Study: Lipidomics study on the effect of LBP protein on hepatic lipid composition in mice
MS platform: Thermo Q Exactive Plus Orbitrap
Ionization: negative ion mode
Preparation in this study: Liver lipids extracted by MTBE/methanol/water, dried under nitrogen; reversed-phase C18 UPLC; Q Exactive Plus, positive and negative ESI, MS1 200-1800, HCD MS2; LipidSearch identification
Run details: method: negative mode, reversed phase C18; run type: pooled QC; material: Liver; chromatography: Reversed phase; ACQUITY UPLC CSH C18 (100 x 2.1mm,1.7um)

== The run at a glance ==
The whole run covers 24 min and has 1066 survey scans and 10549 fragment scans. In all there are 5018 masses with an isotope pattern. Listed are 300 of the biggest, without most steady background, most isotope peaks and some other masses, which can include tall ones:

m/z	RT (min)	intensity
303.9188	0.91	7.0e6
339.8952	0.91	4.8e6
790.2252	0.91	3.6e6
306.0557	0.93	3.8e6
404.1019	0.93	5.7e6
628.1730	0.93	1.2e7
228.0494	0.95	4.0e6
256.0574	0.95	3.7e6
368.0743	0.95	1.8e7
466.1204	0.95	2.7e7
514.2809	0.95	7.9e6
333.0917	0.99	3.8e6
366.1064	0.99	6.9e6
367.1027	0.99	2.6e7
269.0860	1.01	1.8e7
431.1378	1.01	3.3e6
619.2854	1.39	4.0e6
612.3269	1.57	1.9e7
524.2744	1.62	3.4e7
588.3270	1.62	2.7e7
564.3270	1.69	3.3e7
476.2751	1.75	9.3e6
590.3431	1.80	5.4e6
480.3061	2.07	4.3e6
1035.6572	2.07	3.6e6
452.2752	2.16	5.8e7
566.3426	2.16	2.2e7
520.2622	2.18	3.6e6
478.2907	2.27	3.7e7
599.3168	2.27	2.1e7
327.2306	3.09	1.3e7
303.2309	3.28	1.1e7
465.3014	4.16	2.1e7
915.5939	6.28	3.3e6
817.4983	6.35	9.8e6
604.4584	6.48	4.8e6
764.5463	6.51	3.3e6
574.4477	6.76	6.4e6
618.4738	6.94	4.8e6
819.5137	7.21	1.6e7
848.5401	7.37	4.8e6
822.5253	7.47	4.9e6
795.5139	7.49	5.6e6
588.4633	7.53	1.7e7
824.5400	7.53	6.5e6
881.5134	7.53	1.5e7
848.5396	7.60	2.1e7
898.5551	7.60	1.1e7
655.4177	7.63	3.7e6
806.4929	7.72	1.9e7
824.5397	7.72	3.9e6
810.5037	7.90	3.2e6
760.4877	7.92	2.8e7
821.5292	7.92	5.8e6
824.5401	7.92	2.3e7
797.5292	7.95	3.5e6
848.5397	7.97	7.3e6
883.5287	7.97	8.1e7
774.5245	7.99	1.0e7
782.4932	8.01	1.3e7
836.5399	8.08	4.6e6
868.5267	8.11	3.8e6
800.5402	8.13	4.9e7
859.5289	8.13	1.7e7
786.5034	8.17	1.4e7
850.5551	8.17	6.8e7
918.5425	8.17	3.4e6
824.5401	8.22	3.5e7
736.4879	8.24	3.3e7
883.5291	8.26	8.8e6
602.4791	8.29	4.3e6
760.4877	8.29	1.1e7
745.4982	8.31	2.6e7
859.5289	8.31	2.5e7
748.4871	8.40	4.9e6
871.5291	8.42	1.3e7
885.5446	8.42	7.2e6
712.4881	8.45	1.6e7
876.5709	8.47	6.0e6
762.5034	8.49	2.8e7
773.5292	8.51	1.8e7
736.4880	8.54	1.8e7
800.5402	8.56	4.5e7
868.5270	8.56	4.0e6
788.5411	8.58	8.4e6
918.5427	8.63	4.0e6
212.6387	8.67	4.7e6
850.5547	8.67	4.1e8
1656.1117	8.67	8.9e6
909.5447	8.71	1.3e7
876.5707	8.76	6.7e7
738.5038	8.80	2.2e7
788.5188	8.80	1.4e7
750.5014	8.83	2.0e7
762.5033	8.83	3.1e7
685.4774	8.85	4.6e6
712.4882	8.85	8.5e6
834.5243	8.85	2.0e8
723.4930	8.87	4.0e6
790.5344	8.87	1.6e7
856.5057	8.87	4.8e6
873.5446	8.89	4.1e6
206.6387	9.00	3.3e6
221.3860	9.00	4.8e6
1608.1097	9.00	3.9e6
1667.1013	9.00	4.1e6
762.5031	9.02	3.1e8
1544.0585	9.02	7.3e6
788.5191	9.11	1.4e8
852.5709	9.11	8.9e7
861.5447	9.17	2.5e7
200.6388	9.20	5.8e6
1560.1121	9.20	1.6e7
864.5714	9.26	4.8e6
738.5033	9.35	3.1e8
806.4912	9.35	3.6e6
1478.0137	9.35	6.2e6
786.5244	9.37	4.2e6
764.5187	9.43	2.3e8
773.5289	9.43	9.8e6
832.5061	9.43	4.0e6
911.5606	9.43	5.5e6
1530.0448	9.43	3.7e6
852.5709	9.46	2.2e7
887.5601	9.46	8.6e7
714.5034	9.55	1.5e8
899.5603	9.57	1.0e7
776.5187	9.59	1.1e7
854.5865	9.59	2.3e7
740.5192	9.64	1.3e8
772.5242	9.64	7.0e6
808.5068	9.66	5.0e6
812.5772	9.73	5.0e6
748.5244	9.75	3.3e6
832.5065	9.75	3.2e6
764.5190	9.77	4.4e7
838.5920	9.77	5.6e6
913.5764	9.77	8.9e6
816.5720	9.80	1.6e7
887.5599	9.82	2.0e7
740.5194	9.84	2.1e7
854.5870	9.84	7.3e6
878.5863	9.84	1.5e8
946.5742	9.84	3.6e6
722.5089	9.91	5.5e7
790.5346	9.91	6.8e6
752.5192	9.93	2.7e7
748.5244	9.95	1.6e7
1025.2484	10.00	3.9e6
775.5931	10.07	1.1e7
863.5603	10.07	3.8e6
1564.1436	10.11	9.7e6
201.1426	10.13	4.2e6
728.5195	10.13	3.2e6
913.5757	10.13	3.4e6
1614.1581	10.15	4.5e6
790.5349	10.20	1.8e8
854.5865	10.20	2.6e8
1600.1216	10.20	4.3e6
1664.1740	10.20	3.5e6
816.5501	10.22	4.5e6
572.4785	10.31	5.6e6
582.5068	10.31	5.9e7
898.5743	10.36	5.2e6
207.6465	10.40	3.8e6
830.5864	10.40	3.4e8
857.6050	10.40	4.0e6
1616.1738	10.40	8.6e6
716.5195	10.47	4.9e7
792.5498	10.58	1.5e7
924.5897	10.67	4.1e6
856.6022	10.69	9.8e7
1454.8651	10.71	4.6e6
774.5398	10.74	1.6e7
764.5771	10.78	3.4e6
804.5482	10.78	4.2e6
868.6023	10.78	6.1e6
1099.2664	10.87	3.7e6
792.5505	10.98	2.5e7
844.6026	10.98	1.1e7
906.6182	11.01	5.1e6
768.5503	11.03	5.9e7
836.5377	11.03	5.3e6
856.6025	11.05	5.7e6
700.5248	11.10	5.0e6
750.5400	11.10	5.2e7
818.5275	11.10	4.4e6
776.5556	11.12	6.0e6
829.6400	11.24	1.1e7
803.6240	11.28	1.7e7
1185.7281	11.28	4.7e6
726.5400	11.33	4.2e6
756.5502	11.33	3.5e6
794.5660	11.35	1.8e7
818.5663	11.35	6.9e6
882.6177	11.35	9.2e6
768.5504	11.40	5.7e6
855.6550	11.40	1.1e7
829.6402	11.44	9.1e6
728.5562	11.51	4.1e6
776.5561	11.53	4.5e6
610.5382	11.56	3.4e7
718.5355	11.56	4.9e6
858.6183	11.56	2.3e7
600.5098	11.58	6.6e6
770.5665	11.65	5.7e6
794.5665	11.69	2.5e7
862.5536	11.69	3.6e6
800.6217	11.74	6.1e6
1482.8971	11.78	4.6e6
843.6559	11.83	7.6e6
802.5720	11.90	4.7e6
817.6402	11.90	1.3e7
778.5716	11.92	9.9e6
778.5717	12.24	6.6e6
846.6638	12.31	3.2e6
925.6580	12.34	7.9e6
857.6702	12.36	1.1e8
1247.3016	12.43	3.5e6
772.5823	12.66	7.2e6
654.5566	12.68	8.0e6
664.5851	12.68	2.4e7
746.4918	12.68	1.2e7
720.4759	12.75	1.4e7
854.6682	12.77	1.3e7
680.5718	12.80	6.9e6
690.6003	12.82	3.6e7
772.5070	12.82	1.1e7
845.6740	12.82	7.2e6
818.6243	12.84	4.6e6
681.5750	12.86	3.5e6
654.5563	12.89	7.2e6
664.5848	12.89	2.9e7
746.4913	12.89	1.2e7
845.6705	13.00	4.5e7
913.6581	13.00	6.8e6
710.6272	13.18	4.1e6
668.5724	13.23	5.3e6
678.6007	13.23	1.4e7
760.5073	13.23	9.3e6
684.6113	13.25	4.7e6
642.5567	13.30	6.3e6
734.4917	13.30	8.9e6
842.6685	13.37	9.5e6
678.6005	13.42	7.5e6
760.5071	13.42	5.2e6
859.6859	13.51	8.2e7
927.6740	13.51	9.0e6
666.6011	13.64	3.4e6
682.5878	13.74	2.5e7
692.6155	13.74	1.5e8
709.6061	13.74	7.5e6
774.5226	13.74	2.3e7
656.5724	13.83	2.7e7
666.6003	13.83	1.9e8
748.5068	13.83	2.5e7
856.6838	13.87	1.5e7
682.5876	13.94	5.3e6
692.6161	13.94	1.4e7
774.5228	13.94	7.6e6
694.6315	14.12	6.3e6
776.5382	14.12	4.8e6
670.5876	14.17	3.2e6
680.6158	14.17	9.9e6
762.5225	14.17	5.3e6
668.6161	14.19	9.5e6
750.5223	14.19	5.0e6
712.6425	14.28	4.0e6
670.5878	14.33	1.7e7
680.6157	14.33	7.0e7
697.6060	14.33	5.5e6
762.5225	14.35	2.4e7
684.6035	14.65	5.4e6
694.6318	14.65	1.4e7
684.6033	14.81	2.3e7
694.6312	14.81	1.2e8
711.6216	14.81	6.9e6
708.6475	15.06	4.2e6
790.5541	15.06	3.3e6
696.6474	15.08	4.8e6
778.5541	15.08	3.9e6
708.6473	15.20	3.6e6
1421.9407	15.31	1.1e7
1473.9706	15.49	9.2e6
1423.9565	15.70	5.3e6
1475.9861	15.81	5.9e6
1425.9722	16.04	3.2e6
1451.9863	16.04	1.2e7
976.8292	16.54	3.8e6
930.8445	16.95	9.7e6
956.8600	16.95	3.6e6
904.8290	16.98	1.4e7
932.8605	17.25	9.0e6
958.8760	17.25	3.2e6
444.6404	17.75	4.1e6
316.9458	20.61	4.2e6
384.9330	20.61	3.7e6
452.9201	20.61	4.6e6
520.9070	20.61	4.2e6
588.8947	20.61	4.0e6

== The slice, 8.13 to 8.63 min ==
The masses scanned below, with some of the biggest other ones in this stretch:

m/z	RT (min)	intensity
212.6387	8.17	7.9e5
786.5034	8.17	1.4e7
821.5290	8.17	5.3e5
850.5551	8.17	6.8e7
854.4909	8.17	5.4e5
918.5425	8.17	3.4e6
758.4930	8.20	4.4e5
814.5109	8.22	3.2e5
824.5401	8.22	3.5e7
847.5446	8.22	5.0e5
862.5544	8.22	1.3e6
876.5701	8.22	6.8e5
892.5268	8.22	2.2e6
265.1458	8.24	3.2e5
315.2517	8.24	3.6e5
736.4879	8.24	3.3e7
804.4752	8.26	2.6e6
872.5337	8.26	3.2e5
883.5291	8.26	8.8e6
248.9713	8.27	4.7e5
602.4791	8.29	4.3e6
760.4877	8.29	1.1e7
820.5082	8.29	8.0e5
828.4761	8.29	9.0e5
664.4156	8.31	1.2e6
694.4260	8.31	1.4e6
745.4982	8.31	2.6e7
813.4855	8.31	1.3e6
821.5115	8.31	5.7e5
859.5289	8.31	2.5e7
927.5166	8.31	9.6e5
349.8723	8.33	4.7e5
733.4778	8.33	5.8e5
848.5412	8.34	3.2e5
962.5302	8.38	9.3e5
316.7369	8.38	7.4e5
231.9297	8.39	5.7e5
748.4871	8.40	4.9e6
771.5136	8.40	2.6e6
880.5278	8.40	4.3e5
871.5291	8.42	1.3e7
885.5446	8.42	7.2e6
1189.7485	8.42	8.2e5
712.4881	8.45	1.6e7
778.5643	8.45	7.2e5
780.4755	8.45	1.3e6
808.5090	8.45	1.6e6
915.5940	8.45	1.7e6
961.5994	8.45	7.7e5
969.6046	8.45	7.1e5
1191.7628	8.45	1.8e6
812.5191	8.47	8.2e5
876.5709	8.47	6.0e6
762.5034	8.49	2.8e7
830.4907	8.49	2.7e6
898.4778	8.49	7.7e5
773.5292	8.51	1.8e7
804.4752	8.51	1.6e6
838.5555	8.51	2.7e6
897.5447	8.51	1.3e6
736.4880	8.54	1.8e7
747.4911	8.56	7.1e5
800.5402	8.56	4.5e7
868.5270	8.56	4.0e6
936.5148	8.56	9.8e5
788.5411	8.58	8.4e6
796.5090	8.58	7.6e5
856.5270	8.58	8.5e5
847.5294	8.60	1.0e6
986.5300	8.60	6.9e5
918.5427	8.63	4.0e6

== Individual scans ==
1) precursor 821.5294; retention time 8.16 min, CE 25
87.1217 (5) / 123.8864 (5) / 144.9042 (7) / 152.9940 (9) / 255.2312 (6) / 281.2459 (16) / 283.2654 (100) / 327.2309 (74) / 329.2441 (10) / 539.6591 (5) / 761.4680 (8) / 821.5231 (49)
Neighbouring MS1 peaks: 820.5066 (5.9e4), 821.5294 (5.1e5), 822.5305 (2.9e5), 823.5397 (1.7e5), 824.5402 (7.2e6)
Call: Ion formula C46H78O10P-; adduct and structure open. A better scan would help confirm this.

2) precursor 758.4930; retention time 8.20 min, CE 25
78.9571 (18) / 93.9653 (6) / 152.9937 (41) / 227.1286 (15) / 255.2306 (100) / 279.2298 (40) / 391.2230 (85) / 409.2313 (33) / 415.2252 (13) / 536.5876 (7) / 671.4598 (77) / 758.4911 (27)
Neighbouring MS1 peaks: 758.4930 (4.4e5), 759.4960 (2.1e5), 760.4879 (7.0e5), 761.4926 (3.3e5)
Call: Fragments are those of a phosphatidylserine. Mass fits PS 16:0_18:2, C40H74NO10P, as [M-H]-.
Peak assignments:
- 758.4911 C40H73NO10P- (precursor)
- 671.4598 C37H68O8P- (C3H5NO2 lost)
- 415.2252 C28H31O3-
- 391.2230 C19H36O6P-
- 255.2306 C16H31O2-
- 152.9937 C3H6O5P-

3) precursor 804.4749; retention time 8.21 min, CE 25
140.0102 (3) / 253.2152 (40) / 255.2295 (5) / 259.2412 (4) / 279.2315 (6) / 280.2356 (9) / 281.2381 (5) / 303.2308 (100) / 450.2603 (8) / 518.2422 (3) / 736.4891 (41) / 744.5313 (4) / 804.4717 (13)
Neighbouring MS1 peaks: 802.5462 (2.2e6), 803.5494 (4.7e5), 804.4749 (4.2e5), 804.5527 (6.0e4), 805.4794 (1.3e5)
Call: Likely the lipid PE 36:5 (C41H72NO8P, [M-H+HCOONa]-). This ion alone may not settle the call. Confidence 0.85.
Peak assignments:
- 804.4717 C42H72NNaO10P- (precursor)
- 303.2308 C20H31O2-
- 279.2315 C18H31O2-
- 253.2152 C16H29O2-

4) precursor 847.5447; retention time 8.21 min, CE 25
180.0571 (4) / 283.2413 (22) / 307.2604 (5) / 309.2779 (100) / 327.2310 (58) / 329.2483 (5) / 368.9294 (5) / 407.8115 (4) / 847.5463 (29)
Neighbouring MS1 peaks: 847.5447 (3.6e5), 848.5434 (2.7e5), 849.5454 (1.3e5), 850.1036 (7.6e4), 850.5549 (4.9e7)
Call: Ion formula C48H80O10P-; adduct and structure open. Confidence 1.00. Class: Glycerophospholipids.
Peak assignments:
- 847.5463 C48H80O10P- (precursor)
- 327.2310 C22H31O2-
- 309.2779 C20H37O2-
- 283.2413 C21H31-

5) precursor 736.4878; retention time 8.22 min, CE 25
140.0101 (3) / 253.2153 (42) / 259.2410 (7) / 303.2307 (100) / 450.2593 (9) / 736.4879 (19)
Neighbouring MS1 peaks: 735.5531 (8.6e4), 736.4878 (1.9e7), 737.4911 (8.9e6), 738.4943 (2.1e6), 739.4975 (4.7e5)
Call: Appears at about the same time as scan 3, and the two masses fit one molecule, C41H72NO8P, as [M-H+HCOONa]- there and [M-H]- here. PE 16:1_20:4, C41H72NO8P, [M-H]-; phosphatidylethanolamine by its class-specific fragments.
Peak assignments:
- 736.4879 C41H71NO8P- (precursor)
- 450.2593 C21H41NO7P-
- 303.2307 C20H31O2-
- 259.2410 C19H31-
- 253.2153 C16H29O2-

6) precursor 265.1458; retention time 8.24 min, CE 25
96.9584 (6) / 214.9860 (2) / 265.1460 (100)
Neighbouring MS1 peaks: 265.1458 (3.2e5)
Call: [M-H]- of C12H26O4S; probably Dodecyl sulfate, CCCCCCCCCCCCOS(=O)(=O)O or a near isomer. A better scan would help confirm this. Confidence 0.73.
Peak assignments:
- 265.1460 C12H25O4S- (precursor)
- 96.9584 HO4S- (C12H24 lost)

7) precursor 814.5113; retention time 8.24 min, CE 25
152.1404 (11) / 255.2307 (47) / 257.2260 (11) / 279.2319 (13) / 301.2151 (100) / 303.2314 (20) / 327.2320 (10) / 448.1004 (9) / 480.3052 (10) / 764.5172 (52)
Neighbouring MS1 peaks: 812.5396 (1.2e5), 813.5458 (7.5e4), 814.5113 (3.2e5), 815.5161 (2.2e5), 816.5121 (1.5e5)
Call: Ion formula probably C44H78ClNO8P-. Confidence 0.70. Class: Glycerophospholipids.
Peak assignments:
- 303.2314 C20H31O2-
- 301.2151 C20H29O2-
- 257.2260 C19H29-
- 255.2307 C16H31O2-

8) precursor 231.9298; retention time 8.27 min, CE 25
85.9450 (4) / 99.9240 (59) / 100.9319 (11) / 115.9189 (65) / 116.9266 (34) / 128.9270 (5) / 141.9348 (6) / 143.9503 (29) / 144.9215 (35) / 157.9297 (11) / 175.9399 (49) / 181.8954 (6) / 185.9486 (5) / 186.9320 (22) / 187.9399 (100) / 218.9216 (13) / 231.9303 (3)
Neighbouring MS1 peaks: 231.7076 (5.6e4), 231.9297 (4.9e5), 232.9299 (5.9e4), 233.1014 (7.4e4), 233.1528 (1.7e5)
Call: Reads as inorganic or metal-containing ion. Confidence 0.80.

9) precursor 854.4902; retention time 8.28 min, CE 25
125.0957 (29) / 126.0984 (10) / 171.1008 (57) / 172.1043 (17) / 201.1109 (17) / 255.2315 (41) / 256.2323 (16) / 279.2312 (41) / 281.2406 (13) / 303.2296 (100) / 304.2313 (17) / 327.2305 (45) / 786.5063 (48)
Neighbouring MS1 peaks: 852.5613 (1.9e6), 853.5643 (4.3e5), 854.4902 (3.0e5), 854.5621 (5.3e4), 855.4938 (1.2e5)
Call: Ion formula probably C46H74NNaO10P-. This ion alone may not settle the call. Confidence 0.71.
Peak assignments:
- 327.2305 C22H31O2-
- 279.2312 C18H31O2-
- 255.2315 C16H31O2-
- 201.1109 C10H17O4-
- 171.1008 C9H15O3-
- 125.0957 C8H13O-

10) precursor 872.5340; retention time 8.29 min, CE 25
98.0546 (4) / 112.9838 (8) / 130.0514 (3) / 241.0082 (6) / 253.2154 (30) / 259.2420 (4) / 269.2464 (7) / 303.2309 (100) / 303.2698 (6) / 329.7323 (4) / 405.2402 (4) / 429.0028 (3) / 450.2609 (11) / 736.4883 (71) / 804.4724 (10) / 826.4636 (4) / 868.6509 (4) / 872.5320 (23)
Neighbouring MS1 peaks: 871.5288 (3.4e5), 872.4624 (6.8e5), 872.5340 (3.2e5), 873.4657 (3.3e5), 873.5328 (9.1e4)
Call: Ion formula probably C47H80NNaO10P-. This ion alone may not settle the call. Confidence 0.62. The spectrum may be mixed.
Peak assignments:
- 872.5320 C47H80NNaO10P- (precursor)
- 804.4724 C42H72NNaO10P- (C5H8 lost)
- 450.2609 C28H36NO4-
- 405.2402 C27H33O3-
- 303.2309 C20H31O2-
- 269.2464 C17H33O2-
- 259.2420 C19H31-
- 253.2154 C16H29O2-
- 241.0082 C4H11NaO8P-
- 112.9838 C2H2NaO4-

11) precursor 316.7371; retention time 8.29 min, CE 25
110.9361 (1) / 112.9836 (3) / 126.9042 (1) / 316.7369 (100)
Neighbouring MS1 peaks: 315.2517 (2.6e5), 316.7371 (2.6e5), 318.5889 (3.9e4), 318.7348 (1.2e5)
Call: Reads as inorganic or metal-containing ion. A better scan would help confirm this. Confidence 0.78.

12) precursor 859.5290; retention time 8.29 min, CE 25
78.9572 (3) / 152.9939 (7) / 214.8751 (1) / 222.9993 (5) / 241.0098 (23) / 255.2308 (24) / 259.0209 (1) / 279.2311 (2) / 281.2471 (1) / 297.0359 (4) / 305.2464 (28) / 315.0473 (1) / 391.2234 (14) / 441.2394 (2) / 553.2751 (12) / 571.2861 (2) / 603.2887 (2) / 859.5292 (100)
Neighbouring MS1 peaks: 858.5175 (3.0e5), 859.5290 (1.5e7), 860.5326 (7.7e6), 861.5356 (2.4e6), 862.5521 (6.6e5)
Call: [M-H]- of PI 16:0_20:3, C45H81O13P (rule-based lipid annotation).
Peak assignments:
- 859.5292 C45H80O13P- (precursor)
- 603.2887 C29H48O11P-
- 571.2861 C25H48O12P-
- 553.2751 C25H46O11P-
- 441.2394 C30H33O3-
- 391.2234 C19H36O6P-
- 305.2464 C20H33O2-
- 297.0359 C9H14O9P-
- 281.2471 C18H33O2-
- 279.2311 C18H31O2-
- 259.0209 C6H12O9P-
- 255.2308 C16H31O2-
- 241.0098 C6H10O8P-
- 222.9993 C6H8O7P-
- 152.9939 C3H6O5P-

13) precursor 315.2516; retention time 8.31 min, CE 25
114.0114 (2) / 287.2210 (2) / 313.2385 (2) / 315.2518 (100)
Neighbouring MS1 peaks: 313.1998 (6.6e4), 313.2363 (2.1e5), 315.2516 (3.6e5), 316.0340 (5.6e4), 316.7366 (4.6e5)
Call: Ion formula probably C18H35O4-.

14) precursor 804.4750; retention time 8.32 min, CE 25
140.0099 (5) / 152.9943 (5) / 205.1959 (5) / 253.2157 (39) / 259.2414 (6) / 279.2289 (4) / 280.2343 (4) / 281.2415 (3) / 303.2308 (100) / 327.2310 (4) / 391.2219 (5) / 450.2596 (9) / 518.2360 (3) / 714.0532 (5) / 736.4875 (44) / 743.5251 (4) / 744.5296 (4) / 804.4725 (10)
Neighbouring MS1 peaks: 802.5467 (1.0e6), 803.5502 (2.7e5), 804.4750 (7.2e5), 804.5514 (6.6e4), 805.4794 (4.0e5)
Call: Likely the lipid PE 36:5 (C41H72NO8P, [M-H+HCOONa]-). This ion alone may not settle the call. Confidence 0.90.
Peak assignments:
- 804.4725 C42H72NNaO10P- (precursor)
- 736.4875 C41H71NO8P- (CHNaO2 lost)
- 303.2308 C20H31O2-
- 279.2289 C16H32NaO2-
- 259.2414 C19H31-
- 253.2157 C16H29O2-

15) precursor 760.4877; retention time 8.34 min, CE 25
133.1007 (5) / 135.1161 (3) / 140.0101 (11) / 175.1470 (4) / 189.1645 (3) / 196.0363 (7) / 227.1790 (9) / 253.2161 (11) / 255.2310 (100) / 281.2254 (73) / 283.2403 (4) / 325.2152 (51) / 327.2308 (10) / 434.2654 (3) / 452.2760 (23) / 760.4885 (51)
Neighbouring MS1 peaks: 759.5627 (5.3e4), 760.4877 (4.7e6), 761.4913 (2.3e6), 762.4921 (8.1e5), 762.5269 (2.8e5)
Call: Ion formula C43H71NO8P-; adduct and structure open. Confidence 0.98. Class: Glycerophospholipids.
Peak assignments:
- 760.4885 C43H71NO8P- (precursor)
- 327.2308 C22H31O2-
- 325.2152 C22H29O2-
- 283.2403 C21H31-
- 281.2254 C21H29-
- 255.2310 C16H31O2-
- 253.2161 C16H29O2-
- 227.1790 C17H23-
- 196.0363 C5H11NO5P-
- 140.0101 C2H7NO4P-
- 133.1007 C10H13-

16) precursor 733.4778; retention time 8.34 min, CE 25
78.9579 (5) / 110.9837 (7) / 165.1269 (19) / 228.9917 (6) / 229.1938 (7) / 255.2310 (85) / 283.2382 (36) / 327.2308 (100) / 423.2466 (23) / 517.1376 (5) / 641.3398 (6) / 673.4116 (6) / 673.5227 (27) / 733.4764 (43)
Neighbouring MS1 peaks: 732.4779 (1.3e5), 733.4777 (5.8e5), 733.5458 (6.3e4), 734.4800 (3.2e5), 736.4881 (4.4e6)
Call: Ion formula C42H70O8P-; adduct and structure open. Confidence 0.99. Class: Glycerophospholipids.
Peak assignments:
- 733.4764 C42H70O8P- (precursor)
- 327.2308 C22H31O2-
- 255.2310 C16H31O2-
- 229.1938 C17H25-
- 165.1269 C11H17O-
- 110.9837 CH4O4P-
- 78.9579 O3P-

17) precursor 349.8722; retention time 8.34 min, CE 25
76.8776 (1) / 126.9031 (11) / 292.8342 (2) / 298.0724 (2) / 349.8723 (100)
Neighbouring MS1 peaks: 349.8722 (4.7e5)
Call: Reads as inorganic or metal-containing ion. Confidence 0.65.

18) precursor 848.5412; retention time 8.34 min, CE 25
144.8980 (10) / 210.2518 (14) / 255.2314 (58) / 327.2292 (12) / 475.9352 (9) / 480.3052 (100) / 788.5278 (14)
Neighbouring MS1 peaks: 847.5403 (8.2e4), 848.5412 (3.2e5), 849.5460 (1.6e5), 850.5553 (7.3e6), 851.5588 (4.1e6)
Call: Tentatively the lipid PC 38:7 (C46H78NO8P, [M+HCOO]-). A better scan would help confirm this. Confidence 0.56.
Peak assignments:
- 480.3052 C23H47NO7P-
- 255.2314 C16H31O2-

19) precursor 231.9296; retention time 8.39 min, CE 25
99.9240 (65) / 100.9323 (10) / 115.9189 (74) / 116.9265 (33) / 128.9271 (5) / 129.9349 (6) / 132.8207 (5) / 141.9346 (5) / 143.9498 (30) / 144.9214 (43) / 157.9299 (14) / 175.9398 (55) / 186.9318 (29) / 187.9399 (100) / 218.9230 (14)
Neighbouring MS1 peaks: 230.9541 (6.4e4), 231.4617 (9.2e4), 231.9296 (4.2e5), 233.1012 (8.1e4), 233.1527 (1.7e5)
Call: Reads as inorganic or metal-containing ion. Confidence 0.80.

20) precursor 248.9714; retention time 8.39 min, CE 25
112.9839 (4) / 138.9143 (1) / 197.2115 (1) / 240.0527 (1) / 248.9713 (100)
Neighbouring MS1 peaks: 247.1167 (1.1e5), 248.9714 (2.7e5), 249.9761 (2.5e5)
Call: Reads as inorganic or metal-containing ion. Confidence 0.65.

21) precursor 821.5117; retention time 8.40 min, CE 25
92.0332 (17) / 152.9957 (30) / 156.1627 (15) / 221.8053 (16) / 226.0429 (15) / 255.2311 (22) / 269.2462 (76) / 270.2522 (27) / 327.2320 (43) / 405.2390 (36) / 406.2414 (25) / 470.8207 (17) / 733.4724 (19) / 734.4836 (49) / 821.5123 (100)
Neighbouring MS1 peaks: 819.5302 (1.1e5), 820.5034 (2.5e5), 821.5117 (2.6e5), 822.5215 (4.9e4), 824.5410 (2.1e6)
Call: Ion formula C45H75NO10P-; adduct and structure open. What was isolated is the M+1 isotope of that ion.

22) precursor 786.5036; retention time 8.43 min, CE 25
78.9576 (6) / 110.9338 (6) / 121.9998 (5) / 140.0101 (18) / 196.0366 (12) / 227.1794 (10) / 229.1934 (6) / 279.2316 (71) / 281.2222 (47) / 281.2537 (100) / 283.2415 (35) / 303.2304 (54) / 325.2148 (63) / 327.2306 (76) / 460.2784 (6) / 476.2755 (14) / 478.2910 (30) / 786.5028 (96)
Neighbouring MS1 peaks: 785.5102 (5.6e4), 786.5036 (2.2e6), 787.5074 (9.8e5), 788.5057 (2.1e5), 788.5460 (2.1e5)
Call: phosphatidylethanolamine; PE 40:8; C45H74NO8P; [M-H]-.
Peak assignments:
- 786.5028 C45H73NO8P- (precursor)
- 478.2910 C23H45NO7P-
- 476.2755 C23H43NO7P-
- 327.2306 C22H31O2-
- 325.2148 C22H29O2-
- 303.2304 C20H31O2-
- 283.2415 C21H31-
- 281.2222 C14H34O3P-
- 279.2316 C18H31O2-
- 227.1794 C17H23-
- 196.0366 C5H11NO5P-
- 140.0101 C2H7NO4P-
- 121.9998 C2H5NO3P-
- 78.9576 O3P-

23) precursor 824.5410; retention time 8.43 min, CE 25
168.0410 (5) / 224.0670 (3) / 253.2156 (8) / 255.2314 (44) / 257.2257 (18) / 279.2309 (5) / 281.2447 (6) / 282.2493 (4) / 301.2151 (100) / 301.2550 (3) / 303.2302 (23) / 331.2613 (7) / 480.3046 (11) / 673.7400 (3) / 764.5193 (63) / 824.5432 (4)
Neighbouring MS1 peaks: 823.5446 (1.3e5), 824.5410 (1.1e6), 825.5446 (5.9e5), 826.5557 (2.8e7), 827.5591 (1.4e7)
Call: Appears at about the same time as scan 7, and together they fit one molecule, C44H78NO8P, as [M+Cl]- there and [M+HCOO]- here. Lipid: PC 16:0_20:5 (C44H78NO8P, [M+HCOO]-). Chain lengths come from the fragments; sn-positions and double-bond positions are open.
Peak assignments:
- 824.5432 C45H79NO10P- (precursor)
- 764.5193 C43H75NO8P- (C2H4O2 lost)
- 480.3046 C23H47NO7P-
- 331.2613 C22H35O2-
- 303.2302 C20H31O2-
- 301.2151 C20H29O2-
- 279.2309 C18H31O2-
- 257.2257 C19H29-
- 255.2314 C16H31O2-
- 253.2156 C16H29O2-
- 168.0410 C4H11NO4P-

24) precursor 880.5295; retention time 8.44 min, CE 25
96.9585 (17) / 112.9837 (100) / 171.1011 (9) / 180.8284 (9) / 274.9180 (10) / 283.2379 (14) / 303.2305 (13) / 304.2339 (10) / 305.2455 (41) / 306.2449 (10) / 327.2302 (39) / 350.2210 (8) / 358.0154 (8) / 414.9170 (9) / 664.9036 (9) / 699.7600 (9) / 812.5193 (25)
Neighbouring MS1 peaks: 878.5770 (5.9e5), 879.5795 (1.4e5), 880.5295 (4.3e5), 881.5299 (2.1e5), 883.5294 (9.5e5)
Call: Ion formula probably C47H79NO12P-.

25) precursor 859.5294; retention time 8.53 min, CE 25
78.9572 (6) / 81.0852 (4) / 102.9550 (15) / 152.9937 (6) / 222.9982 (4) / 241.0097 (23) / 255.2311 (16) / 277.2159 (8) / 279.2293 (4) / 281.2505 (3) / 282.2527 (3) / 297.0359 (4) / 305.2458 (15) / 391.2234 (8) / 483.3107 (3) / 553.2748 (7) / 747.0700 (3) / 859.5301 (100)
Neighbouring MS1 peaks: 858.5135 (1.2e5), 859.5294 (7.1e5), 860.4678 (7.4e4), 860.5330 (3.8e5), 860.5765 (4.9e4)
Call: Lipid: PI 16:0_20:3 (C45H81O13P, [M-H]-).
Peak assignments:
- 859.5301 C45H80O13P- (precursor)
- 553.2748 C25H46O11P-
- 391.2234 C19H36O6P-
- 305.2458 C20H33O2-
- 297.0359 C9H14O9P-
- 277.2159 C18H29O2-
- 255.2311 C16H31O2-
- 241.0097 C6H10O8P-

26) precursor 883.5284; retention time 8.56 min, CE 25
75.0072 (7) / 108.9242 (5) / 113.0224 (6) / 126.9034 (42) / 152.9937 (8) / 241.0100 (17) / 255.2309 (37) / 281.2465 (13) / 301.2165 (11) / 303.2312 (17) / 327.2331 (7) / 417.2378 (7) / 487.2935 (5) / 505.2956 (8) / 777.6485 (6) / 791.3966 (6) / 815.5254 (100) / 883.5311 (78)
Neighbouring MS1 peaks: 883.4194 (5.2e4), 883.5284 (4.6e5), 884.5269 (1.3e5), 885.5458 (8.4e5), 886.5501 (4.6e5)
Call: Ion formula C47H80O13P-; adduct and structure open. A better scan would help confirm this.

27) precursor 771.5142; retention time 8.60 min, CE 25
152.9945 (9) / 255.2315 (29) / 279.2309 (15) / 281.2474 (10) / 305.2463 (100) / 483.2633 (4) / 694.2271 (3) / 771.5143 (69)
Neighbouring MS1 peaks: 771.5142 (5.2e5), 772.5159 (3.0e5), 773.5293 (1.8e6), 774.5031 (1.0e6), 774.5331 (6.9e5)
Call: Level 3: PG 36:3 | C42H77O10P | [M-H]-.
Peak assignments:
- 771.5143 C42H76O10P- (precursor)
- 305.2463 C20H33O2-
- 281.2474 C18H33O2-
- 279.2309 C18H31O2-
- 255.2315 C16H31O2-
- 152.9945 C3H6O5P-

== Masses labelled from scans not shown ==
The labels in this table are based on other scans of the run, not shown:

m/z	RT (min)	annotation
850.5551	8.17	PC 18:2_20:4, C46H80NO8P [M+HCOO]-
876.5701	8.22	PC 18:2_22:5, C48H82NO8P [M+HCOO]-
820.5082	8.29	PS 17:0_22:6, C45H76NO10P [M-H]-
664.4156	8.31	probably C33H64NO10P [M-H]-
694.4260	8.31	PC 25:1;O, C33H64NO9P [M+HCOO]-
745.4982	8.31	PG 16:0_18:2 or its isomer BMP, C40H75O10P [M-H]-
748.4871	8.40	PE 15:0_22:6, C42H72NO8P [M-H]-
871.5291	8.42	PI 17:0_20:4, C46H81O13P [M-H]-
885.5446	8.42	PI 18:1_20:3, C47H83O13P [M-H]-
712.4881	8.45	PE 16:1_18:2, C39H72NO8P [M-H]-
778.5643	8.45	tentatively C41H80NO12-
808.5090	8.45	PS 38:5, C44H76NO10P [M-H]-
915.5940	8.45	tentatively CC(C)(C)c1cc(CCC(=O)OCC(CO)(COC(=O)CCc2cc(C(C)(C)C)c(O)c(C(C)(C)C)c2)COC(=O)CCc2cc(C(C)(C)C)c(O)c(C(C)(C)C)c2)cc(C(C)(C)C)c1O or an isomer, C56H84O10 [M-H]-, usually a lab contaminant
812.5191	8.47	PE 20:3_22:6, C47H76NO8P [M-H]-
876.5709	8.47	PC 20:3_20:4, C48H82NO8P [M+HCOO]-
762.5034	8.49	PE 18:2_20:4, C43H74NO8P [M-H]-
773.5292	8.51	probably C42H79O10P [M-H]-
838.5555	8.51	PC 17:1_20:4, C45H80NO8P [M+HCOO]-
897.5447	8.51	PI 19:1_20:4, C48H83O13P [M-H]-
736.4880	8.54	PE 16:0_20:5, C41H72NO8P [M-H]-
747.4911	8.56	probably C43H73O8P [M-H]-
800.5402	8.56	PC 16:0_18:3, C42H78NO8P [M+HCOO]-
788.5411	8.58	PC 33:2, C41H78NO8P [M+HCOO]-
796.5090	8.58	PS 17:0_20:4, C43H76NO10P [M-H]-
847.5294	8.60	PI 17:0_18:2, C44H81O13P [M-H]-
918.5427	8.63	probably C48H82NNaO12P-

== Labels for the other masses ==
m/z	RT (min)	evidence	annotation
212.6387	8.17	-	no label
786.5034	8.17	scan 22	PE 40:8, C45H74NO8P [M-H]-
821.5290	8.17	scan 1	probably C46H78O10P-
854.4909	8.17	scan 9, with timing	probably [M-H+HCOONa]- of the molecule that gives 786.5034 (PE 40:8)
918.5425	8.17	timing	probably [M+HCOO+HCOONa]- of the molecule that gives 850.5551 (PC 18:2_20:4)
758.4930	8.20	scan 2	PS 16:0_18:2, C40H74NO10P [M-H]-
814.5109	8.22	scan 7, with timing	probably [M+Cl]- of the molecule that gives 824.5401 (PC 16:0_20:5)
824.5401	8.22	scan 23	PC 16:0_20:5, C44H78NO8P [M+HCOO]-
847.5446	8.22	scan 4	C48H80O10P-
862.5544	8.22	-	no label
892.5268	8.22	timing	probably [M+HCOO+HCOONa]- of the molecule that gives 824.5401 (PC 16:0_20:5)
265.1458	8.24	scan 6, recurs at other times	likely Dodecyl sulfate or an isomer, C12H26O4S [M-H]-, usually a lab contaminant (perhaps background, or a peak's tail)
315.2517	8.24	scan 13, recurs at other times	tentatively C18H35O4- (perhaps background, or a peak's tail)
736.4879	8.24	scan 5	PE 16:1_20:4, C41H72NO8P [M-H]-
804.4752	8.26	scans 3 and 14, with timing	probably [M-H+HCOONa]- of the molecule that gives 736.4879 (PE 16:1_20:4)
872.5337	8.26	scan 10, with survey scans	probably an isotope peak of 871.5292, and not the ion that its scan alone suggests
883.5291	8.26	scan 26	probably C47H80O13P-
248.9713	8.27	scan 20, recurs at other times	probably an inorganic or metal-containing ion (perhaps background, or a peak's tail)
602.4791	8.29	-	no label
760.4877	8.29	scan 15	C43H71NO8P-
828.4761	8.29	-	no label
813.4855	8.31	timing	probably [M-H+HCOONa]- of the molecule that gives 745.4982 (PG 16:0_18:2 or its isomer BMP)
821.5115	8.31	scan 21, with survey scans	probably an isotope peak of 820.5082
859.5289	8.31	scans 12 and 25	PI 16:0_20:3, C45H81O13P [M-H]-
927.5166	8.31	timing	probably [M-H+HCOONa]- of the molecule that gives 859.5289 (PI 16:0_20:3)
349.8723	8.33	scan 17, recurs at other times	probably an inorganic or metal-containing ion (perhaps background, or a peak's tail)
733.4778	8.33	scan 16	C42H70O8P-
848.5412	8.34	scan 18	tentatively PC 38:7, C46H78NO8P [M+HCOO]-
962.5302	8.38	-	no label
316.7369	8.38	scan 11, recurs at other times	probably an inorganic or metal-containing ion (perhaps background, or a peak's tail)
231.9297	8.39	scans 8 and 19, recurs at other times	probably an inorganic or metal-containing ion (perhaps background, or a peak's tail)
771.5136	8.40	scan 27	PG 36:3 or its isomer BMP, C42H77O10P [M-H]-
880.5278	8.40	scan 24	tentatively C47H79NO12P-
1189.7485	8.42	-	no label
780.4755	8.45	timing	probably [M-H+HCOONa]- of the molecule that gives 712.4881 (PE 16:1_18:2)
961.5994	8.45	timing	probably [M+HCOO]- of the molecule that gives 915.5940 (C56H84O10), usually a lab contaminant
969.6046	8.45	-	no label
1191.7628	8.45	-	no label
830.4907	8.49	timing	probably [M-H+HCOONa]- of the molecule that gives 762.5034 (PE 18:2_20:4)
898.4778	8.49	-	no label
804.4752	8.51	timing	probably [M-H+HCOONa]- of the molecule that gives 736.4880 (PE 16:0_20:5)
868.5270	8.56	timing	probably [M+HCOO+HCOONa]- of the molecule that gives 800.5402 (PC 16:0_18:3)
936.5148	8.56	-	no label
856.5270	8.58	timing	probably [M+HCOO+HCOONa]- of the molecule that gives 788.5411 (PC 33:2)
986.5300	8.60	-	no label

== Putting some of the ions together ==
- At 8.17 min, 2 masses probably come from one molecule, PE 40:8 (C45H74NO8P): 786.5034 [M-H]- and 854.4909 [M-H+HCOONa]-.
- At 8.17 min, 2 masses probably come from one molecule, PC 18:2_20:4 (C46H80NO8P): 850.5551 [M+HCOO]- and 918.5425 [M+HCOO+HCOONa]-.
- At 8.22 min, 3 masses probably come from one molecule, PC 16:0_20:5 (C44H78NO8P): 824.5401 [M+HCOO]-, 814.5109 [M+Cl]- and 892.5268 [M+HCOO+HCOONa]-.
- At 8.24 min, 2 masses probably come from one molecule, PE 16:1_20:4 (C41H72NO8P): 736.4879 [M-H]- and 804.4752 [M-H+HCOONa]-.
- At 8.31 min, 2 masses probably come from one molecule, PI 16:0_20:3 (C45H81O13P): 859.5289 [M-H]- and 927.5166 [M-H+HCOONa]-.
- At 8.31 min, 2 masses probably come from one molecule, PG 16:0_18:2 or its isomer BMP (C40H75O10P): 745.4982 [M-H]- and 813.4855 [M-H+HCOONa]-.
- At 8.45 min, 2 masses probably come from one molecule, PE 16:1_18:2 (C39H72NO8P): 712.4881 [M-H]- and 780.4755 [M-H+HCOONa]-.
- At 8.45 min, 2 masses probably come from one molecule, tentatively CC(C)(C)c1cc(CCC(=O)OCC(CO)(COC(=O)CCc2cc(C(C)(C)C)c(O)c(C(C)(C)C)c2)COC(=O)CCc2cc(C(C)(C)C)c(O)c(C(C)(C)C)c2)cc(C(C)(C)C)c1O or an isomer (C56H84O10), usually a lab contaminant: 915.5940 [M-H]- and 961.5994 [M+HCOO]-.
- At 8.49 min, 2 masses probably come from one molecule, PE 18:2_20:4 (C43H74NO8P): 762.5034 [M-H]- and 830.4907 [M-H+HCOONa]-.
- At 8.54 min, 2 masses probably come from one molecule, PE 16:0_20:5 (C41H72NO8P): 736.4880 [M-H]- and 804.4752 [M-H+HCOONa]-.
- At 8.56 min, 2 masses probably come from one molecule, PC 16:0_18:3 (C42H78NO8P): 800.5402 [M+HCOO]- and 868.5270 [M+HCOO+HCOONa]-.
- At 8.58 min, 2 masses probably come from one molecule, PC 33:2 (C41H78NO8P): 788.5411 [M+HCOO]- and 856.5270 [M+HCOO+HCOONa]-.